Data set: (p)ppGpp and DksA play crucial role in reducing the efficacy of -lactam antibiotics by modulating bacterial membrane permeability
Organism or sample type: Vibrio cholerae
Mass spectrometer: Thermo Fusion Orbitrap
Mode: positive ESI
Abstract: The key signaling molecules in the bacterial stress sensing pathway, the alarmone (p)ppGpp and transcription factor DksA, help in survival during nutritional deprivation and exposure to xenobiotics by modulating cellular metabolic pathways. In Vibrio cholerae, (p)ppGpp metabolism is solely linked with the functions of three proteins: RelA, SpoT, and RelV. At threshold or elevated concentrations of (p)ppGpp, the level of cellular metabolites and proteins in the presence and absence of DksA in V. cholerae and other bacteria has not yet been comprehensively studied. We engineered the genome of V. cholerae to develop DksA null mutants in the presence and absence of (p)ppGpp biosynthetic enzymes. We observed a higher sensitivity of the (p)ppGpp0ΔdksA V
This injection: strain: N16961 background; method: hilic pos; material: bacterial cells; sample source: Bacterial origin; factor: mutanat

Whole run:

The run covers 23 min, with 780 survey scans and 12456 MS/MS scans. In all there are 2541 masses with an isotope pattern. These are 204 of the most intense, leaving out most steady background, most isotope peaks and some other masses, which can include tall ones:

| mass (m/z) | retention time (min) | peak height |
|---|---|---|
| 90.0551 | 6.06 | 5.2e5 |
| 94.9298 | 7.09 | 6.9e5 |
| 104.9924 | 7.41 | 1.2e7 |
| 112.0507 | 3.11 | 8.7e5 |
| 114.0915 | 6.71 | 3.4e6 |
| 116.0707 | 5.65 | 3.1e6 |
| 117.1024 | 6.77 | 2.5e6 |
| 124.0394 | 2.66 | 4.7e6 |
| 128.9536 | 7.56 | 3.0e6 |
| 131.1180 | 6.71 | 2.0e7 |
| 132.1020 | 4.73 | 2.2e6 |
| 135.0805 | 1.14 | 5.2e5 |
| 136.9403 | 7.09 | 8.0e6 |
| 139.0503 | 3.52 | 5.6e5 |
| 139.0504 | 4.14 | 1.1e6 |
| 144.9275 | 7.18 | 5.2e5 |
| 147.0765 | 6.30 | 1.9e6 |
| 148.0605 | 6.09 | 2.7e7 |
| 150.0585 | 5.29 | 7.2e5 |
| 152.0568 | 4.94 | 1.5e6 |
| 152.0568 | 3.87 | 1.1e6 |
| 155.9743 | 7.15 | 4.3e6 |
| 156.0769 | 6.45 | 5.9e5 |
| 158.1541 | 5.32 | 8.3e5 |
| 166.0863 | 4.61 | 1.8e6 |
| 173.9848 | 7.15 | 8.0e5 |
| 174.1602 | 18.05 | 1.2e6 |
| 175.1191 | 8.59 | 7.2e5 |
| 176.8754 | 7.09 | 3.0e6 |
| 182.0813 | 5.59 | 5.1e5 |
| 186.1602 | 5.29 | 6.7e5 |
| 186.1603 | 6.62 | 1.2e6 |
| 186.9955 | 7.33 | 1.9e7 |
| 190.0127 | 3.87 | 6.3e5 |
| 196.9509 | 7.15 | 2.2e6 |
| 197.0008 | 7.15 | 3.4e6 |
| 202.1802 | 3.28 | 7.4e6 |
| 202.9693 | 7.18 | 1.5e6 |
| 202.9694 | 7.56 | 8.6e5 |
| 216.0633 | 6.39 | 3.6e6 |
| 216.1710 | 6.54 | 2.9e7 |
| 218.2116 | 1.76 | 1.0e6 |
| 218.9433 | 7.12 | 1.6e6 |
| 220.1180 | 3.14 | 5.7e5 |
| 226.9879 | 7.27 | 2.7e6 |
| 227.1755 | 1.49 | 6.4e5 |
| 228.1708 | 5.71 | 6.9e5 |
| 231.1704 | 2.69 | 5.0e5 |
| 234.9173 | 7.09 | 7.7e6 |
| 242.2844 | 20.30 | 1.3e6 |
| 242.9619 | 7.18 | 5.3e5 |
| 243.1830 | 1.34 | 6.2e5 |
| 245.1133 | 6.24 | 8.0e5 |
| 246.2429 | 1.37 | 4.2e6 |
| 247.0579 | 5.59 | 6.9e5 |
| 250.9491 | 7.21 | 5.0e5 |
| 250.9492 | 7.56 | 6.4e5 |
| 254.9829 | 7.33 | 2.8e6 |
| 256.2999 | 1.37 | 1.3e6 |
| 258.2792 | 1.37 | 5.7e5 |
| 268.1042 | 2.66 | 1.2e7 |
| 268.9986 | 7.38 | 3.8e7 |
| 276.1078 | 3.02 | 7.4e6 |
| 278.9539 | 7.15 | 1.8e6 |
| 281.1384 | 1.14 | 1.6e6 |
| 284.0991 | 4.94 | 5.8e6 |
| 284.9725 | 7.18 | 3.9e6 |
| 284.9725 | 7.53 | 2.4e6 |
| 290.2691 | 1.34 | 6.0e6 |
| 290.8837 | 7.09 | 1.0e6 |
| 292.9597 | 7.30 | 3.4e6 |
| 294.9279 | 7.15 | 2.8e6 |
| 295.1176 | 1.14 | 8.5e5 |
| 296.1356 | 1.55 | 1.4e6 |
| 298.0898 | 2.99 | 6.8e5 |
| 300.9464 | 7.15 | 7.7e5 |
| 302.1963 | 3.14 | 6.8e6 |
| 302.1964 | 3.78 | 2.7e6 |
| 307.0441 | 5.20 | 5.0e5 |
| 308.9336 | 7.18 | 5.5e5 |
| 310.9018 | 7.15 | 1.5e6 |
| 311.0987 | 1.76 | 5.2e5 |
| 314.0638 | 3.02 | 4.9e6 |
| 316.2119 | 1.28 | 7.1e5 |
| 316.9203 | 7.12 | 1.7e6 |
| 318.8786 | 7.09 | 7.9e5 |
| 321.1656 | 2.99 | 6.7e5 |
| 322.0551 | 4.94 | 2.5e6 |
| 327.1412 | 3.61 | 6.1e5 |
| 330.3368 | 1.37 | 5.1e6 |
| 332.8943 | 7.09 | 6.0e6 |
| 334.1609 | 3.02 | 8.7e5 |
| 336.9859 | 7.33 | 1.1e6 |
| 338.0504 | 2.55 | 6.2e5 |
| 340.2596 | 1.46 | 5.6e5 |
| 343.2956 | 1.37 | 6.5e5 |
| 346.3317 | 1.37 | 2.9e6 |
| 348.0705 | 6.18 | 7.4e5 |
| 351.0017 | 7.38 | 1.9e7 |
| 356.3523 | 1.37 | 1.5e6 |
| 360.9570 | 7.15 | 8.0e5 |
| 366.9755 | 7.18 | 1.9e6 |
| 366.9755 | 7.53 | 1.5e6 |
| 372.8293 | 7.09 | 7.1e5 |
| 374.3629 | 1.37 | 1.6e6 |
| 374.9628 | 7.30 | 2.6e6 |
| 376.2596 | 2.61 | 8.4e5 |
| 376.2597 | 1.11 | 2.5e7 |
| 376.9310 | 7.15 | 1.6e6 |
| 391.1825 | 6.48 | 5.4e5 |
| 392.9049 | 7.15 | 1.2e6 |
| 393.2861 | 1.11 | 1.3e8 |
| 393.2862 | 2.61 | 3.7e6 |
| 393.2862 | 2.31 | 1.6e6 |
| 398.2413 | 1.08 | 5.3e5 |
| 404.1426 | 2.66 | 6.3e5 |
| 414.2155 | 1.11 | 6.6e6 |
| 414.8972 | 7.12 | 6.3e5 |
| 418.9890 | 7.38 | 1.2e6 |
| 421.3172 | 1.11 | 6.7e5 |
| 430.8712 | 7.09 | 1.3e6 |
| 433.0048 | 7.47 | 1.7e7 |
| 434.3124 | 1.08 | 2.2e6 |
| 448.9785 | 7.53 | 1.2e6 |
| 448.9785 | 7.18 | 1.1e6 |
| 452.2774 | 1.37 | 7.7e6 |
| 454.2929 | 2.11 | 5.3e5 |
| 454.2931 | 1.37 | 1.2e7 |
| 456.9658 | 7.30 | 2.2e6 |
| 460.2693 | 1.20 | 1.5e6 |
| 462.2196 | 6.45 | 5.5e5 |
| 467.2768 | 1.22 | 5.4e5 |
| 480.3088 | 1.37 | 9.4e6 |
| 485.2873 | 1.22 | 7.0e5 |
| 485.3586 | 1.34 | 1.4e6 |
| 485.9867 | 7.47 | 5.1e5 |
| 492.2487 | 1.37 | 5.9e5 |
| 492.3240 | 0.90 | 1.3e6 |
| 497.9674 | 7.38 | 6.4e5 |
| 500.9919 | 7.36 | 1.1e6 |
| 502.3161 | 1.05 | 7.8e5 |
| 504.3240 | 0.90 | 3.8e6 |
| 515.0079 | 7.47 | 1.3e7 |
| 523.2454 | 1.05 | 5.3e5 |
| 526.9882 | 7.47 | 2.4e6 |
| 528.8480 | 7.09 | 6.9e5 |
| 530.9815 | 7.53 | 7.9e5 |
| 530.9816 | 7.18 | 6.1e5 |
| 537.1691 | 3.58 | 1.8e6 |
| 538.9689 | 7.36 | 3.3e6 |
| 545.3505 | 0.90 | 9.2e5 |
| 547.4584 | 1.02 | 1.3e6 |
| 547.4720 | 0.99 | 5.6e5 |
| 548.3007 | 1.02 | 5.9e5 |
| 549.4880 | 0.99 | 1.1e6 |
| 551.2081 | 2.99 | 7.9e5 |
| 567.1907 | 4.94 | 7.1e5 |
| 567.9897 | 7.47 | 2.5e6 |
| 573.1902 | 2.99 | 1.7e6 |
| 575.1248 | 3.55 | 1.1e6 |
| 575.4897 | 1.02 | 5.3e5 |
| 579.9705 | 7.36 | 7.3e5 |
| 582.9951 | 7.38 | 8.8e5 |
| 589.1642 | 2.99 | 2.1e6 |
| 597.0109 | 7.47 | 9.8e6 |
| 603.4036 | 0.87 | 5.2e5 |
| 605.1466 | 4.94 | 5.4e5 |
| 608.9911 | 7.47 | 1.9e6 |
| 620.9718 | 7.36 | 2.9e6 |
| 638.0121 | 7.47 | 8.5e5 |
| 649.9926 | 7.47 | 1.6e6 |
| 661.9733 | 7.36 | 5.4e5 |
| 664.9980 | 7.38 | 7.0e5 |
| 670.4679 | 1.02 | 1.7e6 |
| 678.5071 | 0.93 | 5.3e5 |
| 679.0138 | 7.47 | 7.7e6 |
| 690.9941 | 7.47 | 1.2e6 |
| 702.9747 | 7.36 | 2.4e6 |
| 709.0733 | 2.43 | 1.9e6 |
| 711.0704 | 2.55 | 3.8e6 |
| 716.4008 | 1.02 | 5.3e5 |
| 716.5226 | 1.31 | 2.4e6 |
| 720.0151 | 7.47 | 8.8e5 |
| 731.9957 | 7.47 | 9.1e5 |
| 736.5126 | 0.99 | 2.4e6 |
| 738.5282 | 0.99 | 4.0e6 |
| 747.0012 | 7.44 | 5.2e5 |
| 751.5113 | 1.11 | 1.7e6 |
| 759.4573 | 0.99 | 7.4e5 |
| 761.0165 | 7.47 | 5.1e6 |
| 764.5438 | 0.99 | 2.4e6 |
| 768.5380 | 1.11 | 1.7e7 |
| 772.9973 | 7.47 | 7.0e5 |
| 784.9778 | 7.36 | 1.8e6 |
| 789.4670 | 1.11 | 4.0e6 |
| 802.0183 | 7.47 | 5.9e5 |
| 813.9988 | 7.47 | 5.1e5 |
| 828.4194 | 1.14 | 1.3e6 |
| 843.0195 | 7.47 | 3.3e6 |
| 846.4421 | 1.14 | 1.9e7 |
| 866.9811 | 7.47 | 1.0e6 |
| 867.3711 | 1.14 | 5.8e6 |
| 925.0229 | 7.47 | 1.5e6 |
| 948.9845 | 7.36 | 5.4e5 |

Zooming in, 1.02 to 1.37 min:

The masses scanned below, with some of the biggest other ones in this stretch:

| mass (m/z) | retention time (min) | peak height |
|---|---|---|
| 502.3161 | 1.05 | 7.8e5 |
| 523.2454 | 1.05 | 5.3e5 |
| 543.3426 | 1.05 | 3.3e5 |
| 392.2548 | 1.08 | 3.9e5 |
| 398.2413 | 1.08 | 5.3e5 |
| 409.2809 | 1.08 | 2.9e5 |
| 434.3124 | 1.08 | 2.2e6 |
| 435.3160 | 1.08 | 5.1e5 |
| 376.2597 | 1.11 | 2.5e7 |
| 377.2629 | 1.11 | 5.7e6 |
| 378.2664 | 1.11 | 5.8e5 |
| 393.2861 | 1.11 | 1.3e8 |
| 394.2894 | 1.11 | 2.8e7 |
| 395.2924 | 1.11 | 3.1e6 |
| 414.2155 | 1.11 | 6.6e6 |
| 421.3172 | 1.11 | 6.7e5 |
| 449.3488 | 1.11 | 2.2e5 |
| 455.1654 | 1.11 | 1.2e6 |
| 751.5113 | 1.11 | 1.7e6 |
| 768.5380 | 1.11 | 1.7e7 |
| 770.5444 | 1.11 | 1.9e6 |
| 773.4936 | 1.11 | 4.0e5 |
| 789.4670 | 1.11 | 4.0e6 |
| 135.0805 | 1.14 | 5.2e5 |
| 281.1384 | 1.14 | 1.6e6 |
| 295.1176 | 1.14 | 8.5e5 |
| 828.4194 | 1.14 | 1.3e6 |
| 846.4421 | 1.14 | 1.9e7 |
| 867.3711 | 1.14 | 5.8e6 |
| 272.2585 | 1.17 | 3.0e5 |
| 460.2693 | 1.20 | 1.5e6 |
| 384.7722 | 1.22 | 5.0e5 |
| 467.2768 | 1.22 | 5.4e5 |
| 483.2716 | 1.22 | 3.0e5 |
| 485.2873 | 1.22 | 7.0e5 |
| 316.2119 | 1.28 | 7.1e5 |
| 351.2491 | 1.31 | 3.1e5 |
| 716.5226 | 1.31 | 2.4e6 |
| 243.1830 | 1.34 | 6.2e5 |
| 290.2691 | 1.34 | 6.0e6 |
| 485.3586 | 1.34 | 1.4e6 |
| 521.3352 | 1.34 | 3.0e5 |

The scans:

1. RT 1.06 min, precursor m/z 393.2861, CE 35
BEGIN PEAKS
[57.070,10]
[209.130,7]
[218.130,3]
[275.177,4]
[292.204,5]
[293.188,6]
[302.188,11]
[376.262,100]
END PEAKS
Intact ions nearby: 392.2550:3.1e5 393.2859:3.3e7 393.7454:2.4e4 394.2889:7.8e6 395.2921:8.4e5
Mass differences fit NH3 to 376.262. Fragments: 376.262 C21H34N3O3+, 293.188 C16H25N2O3+, 292.204 C16H26N3O2+, 275.177 C16H23N2O2+, 209.130 C11H17N2O2+, 57.070 C4H9+. Tentatively CC(C)(C)C(=O)Nc1cc(NC(=O)C(C)(C)C)cc(NC(=O)C(C)(C)C)c1 (C21H33N3O3, [M+NH4]+). Confidence 0.65.
Possible structures for C21H33N3O3 [M+NH4]+ (probability): CC(C)(C)C(=O)Nc1cc(NC(=O)C(C)(C)C)cc(NC(=O)C(C)(C)C)c1 65%; N-[3,5-bis(2-methylbutanoylamino)phenyl]-2-methylbutanamide, CCC(C)C(=O)Nc1cc(NC(=O)C(C)CC)cc(NC(=O)C(C)CC)c1 5%; something else 30%

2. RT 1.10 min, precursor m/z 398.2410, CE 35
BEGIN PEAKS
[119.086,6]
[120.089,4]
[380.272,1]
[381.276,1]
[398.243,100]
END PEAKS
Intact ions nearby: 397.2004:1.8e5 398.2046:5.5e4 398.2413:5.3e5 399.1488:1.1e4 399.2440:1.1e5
Elutes with scan 1, and the two masses fit one molecule, C21H33N3O3, as [M+NH4]+ there and [M+Na]+ here. [M+Na]+ of C21H33N3O3, probably CC(C)(C)C(=O)Nc1cc(NC(=O)C(C)(C)C)cc(NC(=O)C(C)(C)C)c1. Another ion of the same compound would help confirm this. Confidence 0.70.

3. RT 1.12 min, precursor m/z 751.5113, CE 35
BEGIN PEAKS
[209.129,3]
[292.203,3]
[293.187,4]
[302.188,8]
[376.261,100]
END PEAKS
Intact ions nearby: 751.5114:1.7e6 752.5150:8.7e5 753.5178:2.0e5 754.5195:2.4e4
Appears at about the same time as scan 2, and together they fit one molecule, C21H33N3O3, as [M+Na]+ there and [2M+H]+ here. The ion is then C42H67N6O6+.

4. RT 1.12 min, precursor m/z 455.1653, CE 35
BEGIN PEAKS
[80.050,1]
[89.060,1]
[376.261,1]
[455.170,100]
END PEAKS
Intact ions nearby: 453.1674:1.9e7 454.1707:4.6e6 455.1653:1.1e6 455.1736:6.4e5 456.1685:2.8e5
Tentative composition C24H30KO6+. The selected precursor is its M+2 isotope peak.

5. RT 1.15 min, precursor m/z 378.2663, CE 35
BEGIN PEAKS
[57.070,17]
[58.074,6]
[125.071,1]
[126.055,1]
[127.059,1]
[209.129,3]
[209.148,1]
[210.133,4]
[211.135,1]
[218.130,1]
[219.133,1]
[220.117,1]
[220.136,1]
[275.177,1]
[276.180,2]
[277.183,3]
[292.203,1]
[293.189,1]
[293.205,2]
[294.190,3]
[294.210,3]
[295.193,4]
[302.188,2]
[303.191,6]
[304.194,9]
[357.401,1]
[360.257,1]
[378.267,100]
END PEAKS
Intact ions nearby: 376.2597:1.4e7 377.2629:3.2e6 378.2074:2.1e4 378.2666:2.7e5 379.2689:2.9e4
Tentatively CC(C)(C)C(=O)Nc1cc(NC(=O)C(C)(C)C)cc(NC(=O)C(C)(C)C)c1 (C21H33N3O3, [M+H]+). The selected precursor is its M+2 isotope peak. Confidence 0.64.

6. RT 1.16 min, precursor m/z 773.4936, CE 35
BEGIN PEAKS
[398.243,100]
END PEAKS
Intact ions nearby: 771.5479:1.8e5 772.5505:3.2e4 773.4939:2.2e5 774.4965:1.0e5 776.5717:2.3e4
Comes out with scan 2, and the two masses fit one molecule, C21H33N3O3, as [M+Na]+ there and [2M+Na]+ here. Tentatively CC(C)(C)C(=O)Nc1cc(NC(=O)C(C)(C)C)cc(NC(=O)C(C)(C)C)c1 (C21H33N3O3, [2M+Na]+). Another ion of the same compound would help confirm this. Confidence 0.61.

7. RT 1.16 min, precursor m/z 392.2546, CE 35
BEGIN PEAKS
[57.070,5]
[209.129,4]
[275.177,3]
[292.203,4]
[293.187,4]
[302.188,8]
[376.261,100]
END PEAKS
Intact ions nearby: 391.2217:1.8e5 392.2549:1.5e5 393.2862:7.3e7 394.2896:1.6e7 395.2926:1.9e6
Fragment formulas: 302.188 C17H24N3O2+, 209.129 C11H17N2O2+, 57.070 C4H9+. Tentative composition C21H34N3O4+.

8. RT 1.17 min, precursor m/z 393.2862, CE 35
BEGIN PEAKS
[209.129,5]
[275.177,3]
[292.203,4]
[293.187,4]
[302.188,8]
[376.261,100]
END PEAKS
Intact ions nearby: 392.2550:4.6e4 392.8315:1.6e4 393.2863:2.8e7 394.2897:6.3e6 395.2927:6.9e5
Comes out with scan 2, and the two masses fit one molecule, C21H33N3O3, as [M+Na]+ there and [M+NH4]+ here. Mass differences fit NH3 to 376.261. Peaks explained: 376.261 C21H34N3O3+, 293.187 C16H25N2O3+, 209.129 C11H17N2O2+. Tentatively CC(C)(C)C(=O)Nc1cc(NC(=O)C(C)(C)C)cc(NC(=O)C(C)(C)C)c1 (C21H33N3O3, [M+NH4]+). Confidence 0.66.
Possible structures for C21H33N3O3 [M+NH4]+ (probability): CC(C)(C)C(=O)Nc1cc(NC(=O)C(C)(C)C)cc(NC(=O)C(C)(C)C)c1 66%; N-[3,5-bis(2-methylbutanoylamino)phenyl]-2-methylbutanamide, CCC(C)C(=O)Nc1cc(NC(=O)C(C)CC)cc(NC(=O)C(C)CC)c1 5%; something else 29%

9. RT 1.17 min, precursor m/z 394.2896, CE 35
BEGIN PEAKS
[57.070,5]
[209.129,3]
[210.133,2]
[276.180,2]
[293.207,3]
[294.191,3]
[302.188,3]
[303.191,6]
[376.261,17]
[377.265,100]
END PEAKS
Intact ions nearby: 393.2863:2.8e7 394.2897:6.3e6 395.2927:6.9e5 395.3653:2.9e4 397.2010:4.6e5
Mass differences fit NH3 to 377.265. Tentative composition C21H37N4O3+. The selected precursor is its M+1 isotope peak.

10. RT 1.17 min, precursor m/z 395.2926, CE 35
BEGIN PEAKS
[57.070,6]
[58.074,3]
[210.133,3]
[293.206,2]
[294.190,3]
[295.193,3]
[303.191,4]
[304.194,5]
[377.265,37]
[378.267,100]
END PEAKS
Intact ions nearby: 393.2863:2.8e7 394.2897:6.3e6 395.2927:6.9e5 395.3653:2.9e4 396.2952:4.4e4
Mass differences fit NH3 to 378.267. Tentative composition C21H37N4O3+. The selected precursor is its M+2 isotope peak.

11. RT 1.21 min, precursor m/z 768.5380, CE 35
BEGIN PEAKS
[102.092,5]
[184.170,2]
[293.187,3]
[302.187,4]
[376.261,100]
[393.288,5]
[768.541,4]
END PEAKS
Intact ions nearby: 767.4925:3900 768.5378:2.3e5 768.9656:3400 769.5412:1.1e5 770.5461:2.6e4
Comes out with scan 1, and together they fit one molecule, C21H33N3O3, as [M+NH4]+ there and [2M+NH4]+ here. Tentatively CC(C)(C)C(=O)Nc1cc(NC(=O)C(C)(C)C)cc(NC(=O)C(C)(C)C)c1 (C21H33N3O3, [2M+NH4]+). Another ion of the same compound would help confirm this. Confidence 0.55.

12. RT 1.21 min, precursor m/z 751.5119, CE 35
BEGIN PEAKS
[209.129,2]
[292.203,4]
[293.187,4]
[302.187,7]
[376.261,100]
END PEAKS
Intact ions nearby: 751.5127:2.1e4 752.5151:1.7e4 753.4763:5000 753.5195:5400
Appears at about the same time as scan 2, and together they fit one molecule, C21H33N3O3, as [M+Na]+ there and [2M+H]+ here. So this ion is probably C42H67N6O6+.

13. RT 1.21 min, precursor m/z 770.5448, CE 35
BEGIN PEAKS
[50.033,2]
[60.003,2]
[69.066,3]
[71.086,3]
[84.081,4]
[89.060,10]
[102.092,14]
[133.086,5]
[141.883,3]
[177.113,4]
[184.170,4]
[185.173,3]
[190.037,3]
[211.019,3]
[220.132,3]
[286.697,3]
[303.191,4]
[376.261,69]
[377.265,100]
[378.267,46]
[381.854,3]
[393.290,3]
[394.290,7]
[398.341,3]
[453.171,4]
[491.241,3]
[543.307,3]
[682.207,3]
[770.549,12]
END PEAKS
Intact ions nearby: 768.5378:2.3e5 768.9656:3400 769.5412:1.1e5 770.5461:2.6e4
Formula: undetermined. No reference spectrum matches.

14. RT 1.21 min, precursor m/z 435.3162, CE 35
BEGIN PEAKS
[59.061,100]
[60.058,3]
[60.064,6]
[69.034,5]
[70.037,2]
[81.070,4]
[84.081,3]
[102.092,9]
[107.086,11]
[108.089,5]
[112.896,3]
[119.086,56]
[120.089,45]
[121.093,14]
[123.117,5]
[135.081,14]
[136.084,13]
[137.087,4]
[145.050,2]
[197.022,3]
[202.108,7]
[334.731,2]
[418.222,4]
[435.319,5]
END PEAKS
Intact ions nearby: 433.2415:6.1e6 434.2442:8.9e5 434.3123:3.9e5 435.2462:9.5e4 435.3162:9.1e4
Formula: undetermined. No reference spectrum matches. The spectrum may be mixed.

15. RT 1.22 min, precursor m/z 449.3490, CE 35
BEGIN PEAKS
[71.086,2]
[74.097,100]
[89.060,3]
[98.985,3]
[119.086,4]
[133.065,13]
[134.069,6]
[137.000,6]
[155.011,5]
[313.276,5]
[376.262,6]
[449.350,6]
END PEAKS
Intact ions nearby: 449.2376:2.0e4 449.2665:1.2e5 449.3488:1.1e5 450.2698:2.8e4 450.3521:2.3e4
Candidate ion formulas, none certain: C25H45N4O3+, score 0.46. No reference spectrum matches. The spectrum may be mixed.

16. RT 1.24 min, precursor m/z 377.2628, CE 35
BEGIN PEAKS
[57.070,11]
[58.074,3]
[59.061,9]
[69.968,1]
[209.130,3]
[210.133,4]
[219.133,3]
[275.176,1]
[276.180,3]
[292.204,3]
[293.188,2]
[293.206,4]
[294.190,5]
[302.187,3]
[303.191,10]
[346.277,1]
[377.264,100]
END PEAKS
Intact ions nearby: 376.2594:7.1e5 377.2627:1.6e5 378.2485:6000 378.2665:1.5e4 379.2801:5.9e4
Composition C21H34N3O3+; not identified further. The selected precursor is its M+1 isotope peak.

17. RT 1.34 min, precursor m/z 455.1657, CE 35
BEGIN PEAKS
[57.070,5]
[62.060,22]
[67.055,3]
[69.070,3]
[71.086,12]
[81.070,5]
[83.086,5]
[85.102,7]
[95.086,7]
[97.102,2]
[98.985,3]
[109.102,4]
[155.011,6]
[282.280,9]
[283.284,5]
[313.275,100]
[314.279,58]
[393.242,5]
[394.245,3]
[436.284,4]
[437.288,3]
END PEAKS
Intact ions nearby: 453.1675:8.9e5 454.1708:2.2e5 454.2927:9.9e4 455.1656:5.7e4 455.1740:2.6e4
Formula: undetermined. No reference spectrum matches.

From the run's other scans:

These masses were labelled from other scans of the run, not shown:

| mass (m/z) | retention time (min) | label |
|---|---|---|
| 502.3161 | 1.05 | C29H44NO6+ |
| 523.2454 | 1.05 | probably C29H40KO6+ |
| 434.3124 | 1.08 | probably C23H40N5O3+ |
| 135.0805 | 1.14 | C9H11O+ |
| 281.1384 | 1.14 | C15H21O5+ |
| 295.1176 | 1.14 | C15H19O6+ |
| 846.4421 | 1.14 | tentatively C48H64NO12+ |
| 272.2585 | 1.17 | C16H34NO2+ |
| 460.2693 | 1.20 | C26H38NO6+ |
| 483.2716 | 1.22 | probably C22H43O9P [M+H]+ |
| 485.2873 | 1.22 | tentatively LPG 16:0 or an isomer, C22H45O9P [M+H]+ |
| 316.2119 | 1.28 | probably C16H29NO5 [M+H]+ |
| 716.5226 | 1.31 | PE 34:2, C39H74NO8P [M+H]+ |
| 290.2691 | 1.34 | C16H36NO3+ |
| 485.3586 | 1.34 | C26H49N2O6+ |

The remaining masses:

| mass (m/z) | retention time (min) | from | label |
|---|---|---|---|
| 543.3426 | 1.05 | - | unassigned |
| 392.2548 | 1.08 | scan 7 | tentatively C21H34N3O4+ |
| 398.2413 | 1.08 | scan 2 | likely CC(C)(C)C(=O)Nc1cc(NC(=O)C(C)(C)C)cc(NC(=O)C(C)(C)C)c1, C21H33N3O3 [M+Na]+, usually a lab contaminant |
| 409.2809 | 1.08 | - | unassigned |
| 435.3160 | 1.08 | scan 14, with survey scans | probably an isotope peak of 434.3124 |
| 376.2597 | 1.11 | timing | probably [M+H]+ of the molecule that gives 398.2413 (C21H33N3O3), usually a lab contaminant |
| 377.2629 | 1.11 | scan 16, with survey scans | probably an isotope peak of 376.2597 |
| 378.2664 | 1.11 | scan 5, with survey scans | probably an isotope peak of 376.2597 |
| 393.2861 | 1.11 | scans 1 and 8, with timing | probably [M+NH4]+ of the molecule that gives 398.2413 (C21H33N3O3), usually a lab contaminant |
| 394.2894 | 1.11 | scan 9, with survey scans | probably an isotope peak of 393.2861 |
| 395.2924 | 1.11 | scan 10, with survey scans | probably an isotope peak of 393.2861 |
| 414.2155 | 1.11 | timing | probably [M+K]+ of the molecule that gives 398.2413 (C21H33N3O3), usually a lab contaminant |
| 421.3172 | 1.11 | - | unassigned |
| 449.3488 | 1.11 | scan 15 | unassigned |
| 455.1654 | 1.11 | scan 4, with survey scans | probably an isotope peak of 453.1675 |
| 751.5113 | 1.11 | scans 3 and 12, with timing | probably [2M+H]+ of the molecule that gives 398.2413 (C21H33N3O3), usually a lab contaminant |
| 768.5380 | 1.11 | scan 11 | tentatively CC(C)(C)C(=O)Nc1cc(NC(=O)C(C)(C)C)cc(NC(=O)C(C)(C)C)c1, C21H33N3O3 [2M+NH4]+, usually a lab contaminant |
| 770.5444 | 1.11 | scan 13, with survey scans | probably an isotope peak of 768.5380 |
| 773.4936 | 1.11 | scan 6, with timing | probably [2M+Na]+ of the molecule that gives 398.2413 (C21H33N3O3), usually a lab contaminant |
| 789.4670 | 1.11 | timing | probably [2M+K]+ of the molecule that gives 398.2413 (C21H33N3O3), usually a lab contaminant |
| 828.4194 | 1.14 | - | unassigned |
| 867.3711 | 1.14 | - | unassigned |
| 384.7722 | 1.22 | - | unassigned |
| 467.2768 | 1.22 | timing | probably [M+H-H2O]+ of the molecule that gives 485.2873 (tentatively LPG 16:0 or an isomer) |
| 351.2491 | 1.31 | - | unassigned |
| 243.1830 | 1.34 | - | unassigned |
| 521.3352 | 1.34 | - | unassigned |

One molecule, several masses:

- At 1.08 min, 7 masses probably come from one molecule, likely CC(C)(C)C(=O)Nc1cc(NC(=O)C(C)(C)C)cc(NC(=O)C(C)(C)C)c1 (C21H33N3O3), usually a lab contaminant: 398.2413 [M+Na]+, 376.2597 [M+H]+, 393.2861 [M+NH4]+, 414.2155 [M+K]+, 751.5113 [2M+H]+, 773.4936 [2M+Na]+ and 789.4670 [2M+K]+.
- At 1.22 min, 2 masses probably come from one molecule, tentatively LPG 16:0 or an isomer (C22H45O9P): 485.2873 [M+H]+ and 467.2768 [M+H-H2O]+.